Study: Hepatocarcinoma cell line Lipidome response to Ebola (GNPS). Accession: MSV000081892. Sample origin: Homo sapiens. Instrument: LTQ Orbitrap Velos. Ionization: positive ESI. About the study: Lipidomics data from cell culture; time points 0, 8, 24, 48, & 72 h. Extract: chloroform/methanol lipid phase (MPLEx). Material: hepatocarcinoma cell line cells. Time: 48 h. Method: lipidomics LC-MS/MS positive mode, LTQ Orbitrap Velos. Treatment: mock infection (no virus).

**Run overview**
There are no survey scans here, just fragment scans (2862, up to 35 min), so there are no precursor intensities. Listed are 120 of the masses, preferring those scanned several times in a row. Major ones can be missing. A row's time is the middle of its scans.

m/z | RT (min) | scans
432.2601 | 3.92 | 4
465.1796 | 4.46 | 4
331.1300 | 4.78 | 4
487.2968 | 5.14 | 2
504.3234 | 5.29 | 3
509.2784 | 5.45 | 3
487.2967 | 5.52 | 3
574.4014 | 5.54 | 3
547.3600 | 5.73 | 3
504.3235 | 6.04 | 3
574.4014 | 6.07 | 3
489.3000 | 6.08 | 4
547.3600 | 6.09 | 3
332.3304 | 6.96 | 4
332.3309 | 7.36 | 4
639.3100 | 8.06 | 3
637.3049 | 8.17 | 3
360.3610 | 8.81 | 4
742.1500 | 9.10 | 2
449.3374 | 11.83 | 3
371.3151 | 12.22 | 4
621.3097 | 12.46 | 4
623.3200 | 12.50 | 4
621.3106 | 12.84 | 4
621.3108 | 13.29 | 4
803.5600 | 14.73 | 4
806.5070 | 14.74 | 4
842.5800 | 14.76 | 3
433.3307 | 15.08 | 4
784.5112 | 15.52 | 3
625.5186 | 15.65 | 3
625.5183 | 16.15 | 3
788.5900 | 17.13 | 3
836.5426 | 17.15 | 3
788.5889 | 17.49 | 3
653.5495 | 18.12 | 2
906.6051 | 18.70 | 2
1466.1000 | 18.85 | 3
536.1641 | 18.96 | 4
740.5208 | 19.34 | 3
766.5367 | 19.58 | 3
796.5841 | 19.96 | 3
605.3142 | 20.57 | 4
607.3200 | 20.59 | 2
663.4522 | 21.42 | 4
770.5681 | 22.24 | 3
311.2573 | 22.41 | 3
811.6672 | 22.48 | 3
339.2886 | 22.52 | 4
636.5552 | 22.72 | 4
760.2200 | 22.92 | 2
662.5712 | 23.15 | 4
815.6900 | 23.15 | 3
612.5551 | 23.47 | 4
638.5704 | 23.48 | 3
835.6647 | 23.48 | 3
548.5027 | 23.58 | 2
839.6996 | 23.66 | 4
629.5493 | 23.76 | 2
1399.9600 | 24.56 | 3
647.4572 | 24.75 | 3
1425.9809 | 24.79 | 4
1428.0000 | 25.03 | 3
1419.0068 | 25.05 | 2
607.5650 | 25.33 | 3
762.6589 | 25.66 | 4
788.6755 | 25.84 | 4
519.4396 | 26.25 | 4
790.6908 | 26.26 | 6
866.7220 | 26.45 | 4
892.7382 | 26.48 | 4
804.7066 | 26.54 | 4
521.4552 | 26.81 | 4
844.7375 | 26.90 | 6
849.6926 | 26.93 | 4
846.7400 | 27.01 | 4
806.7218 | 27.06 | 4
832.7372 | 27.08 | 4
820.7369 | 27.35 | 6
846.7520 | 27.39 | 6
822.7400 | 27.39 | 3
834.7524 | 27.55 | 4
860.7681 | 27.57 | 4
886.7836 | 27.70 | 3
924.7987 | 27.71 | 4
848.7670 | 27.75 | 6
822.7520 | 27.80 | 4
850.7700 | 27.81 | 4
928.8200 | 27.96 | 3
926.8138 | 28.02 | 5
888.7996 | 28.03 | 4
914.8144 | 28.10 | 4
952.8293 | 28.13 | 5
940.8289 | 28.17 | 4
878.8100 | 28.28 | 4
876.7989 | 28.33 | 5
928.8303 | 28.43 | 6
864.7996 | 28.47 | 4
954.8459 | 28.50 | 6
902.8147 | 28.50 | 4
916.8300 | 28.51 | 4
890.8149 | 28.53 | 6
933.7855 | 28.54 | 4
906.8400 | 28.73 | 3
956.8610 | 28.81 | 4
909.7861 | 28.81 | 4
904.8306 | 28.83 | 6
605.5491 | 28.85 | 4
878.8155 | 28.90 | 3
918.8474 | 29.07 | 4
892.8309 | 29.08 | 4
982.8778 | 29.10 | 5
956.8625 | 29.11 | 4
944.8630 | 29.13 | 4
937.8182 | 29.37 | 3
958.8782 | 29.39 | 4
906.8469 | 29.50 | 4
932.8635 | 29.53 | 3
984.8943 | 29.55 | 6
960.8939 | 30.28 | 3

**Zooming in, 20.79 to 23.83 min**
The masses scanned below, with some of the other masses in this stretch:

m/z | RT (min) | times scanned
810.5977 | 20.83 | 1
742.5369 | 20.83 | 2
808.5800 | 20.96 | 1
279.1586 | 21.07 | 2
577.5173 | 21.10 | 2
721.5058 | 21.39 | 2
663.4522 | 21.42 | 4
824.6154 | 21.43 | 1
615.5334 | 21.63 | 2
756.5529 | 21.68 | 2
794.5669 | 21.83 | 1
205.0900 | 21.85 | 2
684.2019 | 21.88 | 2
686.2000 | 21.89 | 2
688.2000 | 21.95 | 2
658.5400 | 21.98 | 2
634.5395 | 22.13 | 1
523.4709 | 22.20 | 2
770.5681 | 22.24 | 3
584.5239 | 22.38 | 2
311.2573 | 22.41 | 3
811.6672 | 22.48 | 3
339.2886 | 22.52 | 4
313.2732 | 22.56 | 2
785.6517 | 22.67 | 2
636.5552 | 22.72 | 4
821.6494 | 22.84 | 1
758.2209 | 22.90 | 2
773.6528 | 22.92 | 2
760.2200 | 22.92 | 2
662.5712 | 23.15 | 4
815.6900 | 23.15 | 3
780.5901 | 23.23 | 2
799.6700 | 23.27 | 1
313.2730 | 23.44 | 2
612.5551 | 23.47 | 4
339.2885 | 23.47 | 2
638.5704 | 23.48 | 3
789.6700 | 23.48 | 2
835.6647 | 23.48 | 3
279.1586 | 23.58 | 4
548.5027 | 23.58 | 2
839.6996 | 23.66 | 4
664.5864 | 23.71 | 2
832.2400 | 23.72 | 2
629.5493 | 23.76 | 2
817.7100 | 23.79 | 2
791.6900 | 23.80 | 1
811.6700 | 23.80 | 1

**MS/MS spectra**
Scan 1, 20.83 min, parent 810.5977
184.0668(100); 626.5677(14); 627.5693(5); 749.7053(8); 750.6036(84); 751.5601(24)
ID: Tentative composition C46H85NO8P+.

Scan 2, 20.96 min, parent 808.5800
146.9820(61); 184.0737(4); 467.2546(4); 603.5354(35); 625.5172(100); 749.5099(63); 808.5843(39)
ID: Tentative composition C44H84NNaO8P+. (p = 0.64). Class: Glycerophospholipids.
Fragment ions: 146.9820 = C2H5NaO4P+ | 467.2546 = C23H41NaO6P+ | 749.5099 = C41H75NaO8P+ loss of C3H9N | 808.5843 = precursor

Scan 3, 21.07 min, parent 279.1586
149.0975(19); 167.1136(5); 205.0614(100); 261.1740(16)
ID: The ion is C16H23O4+. This scan alone may not settle the call. Much of the strong signal is not assigned to this ion.

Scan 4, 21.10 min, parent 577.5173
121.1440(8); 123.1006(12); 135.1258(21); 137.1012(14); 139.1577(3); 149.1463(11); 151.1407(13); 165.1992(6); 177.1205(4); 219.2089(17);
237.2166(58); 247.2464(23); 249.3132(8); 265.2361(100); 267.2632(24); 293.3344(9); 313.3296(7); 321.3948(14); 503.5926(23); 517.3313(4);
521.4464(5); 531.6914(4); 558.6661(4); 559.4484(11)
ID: The ion is C37H69O4+. This scan alone may not settle the call.

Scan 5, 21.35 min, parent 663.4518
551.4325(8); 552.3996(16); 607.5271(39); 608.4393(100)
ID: The ion is C42H64O4P+. This scan alone may not settle the call.

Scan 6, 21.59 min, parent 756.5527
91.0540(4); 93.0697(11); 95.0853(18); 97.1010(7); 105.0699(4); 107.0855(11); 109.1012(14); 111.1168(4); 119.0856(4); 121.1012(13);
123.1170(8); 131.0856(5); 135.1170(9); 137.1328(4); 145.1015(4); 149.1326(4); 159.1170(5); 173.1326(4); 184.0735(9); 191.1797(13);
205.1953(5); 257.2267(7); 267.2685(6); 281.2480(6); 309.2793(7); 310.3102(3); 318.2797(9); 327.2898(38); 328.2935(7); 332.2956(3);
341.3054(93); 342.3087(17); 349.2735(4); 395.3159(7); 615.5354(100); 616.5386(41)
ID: The ion is C42H79NO8P+. (p = 1.00). Class: Glycerophospholipids.
Fragment ions: 91.0540 = C7H7+ | 93.0697 = C7H9+ | 95.0853 = C7H11+ | 97.1010 = C7H13+ | 107.0855 = C8H11+ | 109.1012 = C8H13+ | 111.1168 = C8H15+ | 119.0856 = C9H11+ | 121.1012 = C9H13+ | 123.1170 = C9H15+ | 131.0856 = C10H11+ | 135.1170 = C10H15+ | 145.1015 = C11H13+ | 159.1170 = C12H15+ | 173.1326 = C13H17+ | 184.0735 = C5H15NO4P+ | 191.1797 = C14H23+ | 205.1953 = C15H25+ | 257.2267 = C19H29+ | 267.2685 = C18H35O+ | 281.2480 = C18H33O2+ | 309.2793 = C20H37O2+ | 318.2797 = C21H36NO+ | 327.2898 = C20H39O3+ | 341.3054 = C21H41O3+ | 395.3159 = C24H43O4+ | 615.5354 = C40H71O4+

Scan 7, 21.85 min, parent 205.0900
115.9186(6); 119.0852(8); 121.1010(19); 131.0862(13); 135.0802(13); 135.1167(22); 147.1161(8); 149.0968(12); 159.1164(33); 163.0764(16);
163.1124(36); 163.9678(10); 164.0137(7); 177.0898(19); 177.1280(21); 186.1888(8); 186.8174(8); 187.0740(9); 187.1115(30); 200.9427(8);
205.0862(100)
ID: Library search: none. Formula: undetermined. Small ions: 159.1164 C12H15+.

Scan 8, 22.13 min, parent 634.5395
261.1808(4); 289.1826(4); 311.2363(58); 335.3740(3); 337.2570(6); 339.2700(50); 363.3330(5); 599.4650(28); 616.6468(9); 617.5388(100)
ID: Tentative composition C39H72NO5+. (p = 0.72).
Ranked candidates for C39H68O5 [M+NH4]+: CCCCCCCCCCCCCCC(=O)OC1CCC2(C)C(CCC3C2CC(O)C2(C)C(C(C)CCC(=O)O)CCC32)C1 0.13 | other 0.87
Fragment ions: 311.2363 = C22H31O+ | 339.2700 = C24H35O+ | 617.5388 = C39H71NO4+•

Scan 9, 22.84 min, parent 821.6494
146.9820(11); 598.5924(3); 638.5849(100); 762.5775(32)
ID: C46H91N2NaO6P+; most likely C46H91N2O6P as [M+Na]+. No structure assigned. (p = 0.99). Class: Sphingolipids.
Fragment ions: 146.9820 = C2H5NaO4P+ | 762.5775 = C43H82NNaO6P+ loss of C3H9N

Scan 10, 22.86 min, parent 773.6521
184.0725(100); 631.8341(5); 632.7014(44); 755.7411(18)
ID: sphingomyelin; SM 39:1;O2; C44H89N2O6P; [M+H]+. Only the total of carbons and double bonds is known.
Fragment ions: 184.0725 = C5H15NO4P+

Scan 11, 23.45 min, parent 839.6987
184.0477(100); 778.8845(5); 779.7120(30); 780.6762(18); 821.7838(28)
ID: Tentative composition C49H96N2O6P+. This scan alone may not settle the call.

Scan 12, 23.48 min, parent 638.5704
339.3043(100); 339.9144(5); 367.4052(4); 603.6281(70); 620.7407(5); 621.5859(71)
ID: Tentative composition C39H76NO5+. Much of the strong signal is not assigned to this ion.

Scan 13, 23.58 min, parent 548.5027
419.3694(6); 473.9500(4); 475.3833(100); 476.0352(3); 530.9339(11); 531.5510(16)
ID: The ion is C35H66NO3+. This scan alone may not settle the call. Much of the strong signal is not assigned to this ion.

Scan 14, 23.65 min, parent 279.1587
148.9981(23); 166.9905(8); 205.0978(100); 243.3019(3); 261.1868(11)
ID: Tentative composition C16H23O4+. Much of the strong signal is not assigned to this ion.

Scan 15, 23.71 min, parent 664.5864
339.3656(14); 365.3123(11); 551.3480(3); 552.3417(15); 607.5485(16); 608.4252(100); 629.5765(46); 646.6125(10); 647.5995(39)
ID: Tentative composition C41H78NO5+. This scan alone may not settle the call. Much of the strong signal is not assigned to this ion.

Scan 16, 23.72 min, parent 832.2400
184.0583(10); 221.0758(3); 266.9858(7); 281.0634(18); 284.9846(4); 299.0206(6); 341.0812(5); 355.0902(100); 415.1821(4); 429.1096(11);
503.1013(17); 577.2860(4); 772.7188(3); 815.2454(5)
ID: Reads as siloxane background ion. This scan alone may not settle the call. (p = 0.93)

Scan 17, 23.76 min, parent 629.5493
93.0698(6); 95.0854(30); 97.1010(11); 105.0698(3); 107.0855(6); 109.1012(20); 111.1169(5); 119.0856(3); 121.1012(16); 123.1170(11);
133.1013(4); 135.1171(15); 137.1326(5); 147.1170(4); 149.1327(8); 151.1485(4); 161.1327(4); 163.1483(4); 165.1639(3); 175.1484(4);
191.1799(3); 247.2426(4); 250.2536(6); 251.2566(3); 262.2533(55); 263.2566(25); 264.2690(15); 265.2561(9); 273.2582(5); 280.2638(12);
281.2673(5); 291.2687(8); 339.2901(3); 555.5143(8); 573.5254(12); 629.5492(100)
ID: Tentative composition C41H73O4+. (p = 0.55).
Fragment ions: 93.0698 = C7H9+ | 95.0854 = C7H11+ | 97.1010 = C7H13+ | 105.0698 = C8H9+ | 107.0855 = C8H11+ | 109.1012 = C8H13+ | 111.1169 = C8H15+ | 119.0856 = C9H11+ | 121.1012 = C9H13+ | 123.1170 = C9H15+ | 133.1013 = C10H13+ | 135.1171 = C10H15+ | 137.1326 = C10H17+ | 147.1170 = C11H15+ | 149.1327 = C11H17+ | 151.1485 = C11H19+ | 161.1327 = C12H17+ | 163.1483 = C12H19+ | 165.1639 = C12H21+ | 175.1484 = C13H19+ | 191.1799 = C14H23+ | 247.2426 = C18H31+ | 273.2582 = C20H33+ | 291.2687 = C20H35O+ | 339.2901 = C21H39O3+ | 555.5143 = C38H67O2+ loss of C3H6O2 | 573.5254 = C38H69O3+ loss of C3H4O | 629.5492 = precursor

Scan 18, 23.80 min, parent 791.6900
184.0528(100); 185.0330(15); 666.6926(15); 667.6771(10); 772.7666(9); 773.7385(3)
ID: Tentatively the lipid SM 40:0;O2 (C45H93N2O6P, [M+H]+). The selected precursor is its M+2 isotope peak. (p = 0.52)

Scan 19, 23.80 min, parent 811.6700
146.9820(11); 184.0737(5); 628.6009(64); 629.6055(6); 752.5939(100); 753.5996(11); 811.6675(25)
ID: Probably SM 40:0;O2, C45H93N2O6P, as [M+Na]+. (p = 0.76).
Fragment ions: 146.9820 = C2H5NaO4P+ | 752.5939 = C42H84NNaO6P+ loss of C3H9N | 811.6675 = precursor

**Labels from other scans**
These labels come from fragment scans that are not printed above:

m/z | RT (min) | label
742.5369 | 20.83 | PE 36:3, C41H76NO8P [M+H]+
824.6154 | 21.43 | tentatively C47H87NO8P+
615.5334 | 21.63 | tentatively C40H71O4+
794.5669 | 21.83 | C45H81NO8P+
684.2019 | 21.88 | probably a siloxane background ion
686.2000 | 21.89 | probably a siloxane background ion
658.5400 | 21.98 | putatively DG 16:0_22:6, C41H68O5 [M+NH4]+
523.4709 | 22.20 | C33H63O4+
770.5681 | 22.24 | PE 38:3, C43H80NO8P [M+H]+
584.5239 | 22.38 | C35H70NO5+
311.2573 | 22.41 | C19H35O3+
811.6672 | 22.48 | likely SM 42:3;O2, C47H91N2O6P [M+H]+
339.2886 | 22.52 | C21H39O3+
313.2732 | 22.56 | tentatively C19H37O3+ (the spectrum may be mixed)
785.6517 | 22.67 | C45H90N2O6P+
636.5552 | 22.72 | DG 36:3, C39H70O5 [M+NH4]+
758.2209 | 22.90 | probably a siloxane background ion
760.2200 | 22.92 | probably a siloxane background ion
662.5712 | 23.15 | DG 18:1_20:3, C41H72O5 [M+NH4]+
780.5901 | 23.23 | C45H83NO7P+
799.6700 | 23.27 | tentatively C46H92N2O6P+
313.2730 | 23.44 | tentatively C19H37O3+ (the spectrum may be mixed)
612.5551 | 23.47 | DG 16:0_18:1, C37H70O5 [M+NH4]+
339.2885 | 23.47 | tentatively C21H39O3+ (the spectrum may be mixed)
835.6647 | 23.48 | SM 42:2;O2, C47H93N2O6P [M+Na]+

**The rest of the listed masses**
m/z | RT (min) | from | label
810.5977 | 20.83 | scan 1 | tentatively C46H85NO8P+
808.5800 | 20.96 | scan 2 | tentatively C44H84NNaO8P+
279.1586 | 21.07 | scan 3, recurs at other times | probably C16H23O4+ (the spectrum may be mixed) (perhaps background, or a peak's tail)
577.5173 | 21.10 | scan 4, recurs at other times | probably C37H69O4+ (perhaps background, or a peak's tail)
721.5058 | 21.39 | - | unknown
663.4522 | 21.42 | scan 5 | probably C42H64O4P+
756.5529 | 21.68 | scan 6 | C42H79NO8P+
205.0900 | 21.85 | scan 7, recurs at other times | unknown (perhaps background, or a peak's tail)
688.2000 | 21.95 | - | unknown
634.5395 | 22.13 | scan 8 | tentatively C39H72NO5+
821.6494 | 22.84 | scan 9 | probably C46H91N2O6P [M+Na]+
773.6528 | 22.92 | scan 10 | SM 39:1;O2, C44H89N2O6P [M+H]+
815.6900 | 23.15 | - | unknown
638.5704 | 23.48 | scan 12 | tentatively C39H76NO5+ (the spectrum may be mixed)
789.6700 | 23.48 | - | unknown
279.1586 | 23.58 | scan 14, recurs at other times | tentatively C16H23O4+ (the spectrum may be mixed) (perhaps background, or a peak's tail)
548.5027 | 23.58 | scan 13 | probably C35H66NO3+ (the spectrum may be mixed)
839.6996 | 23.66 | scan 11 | tentatively C49H96N2O6P+
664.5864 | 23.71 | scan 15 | tentatively C41H78NO5+ (the spectrum may be mixed)
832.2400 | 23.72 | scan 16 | probably a siloxane background ion
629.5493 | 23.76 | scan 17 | tentatively C41H73O4+
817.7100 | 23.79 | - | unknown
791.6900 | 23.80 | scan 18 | perhaps an isotope peak of C45H94N2O6P+
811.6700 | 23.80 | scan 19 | likely SM 40:0;O2, C45H93N2O6P [M+Na]+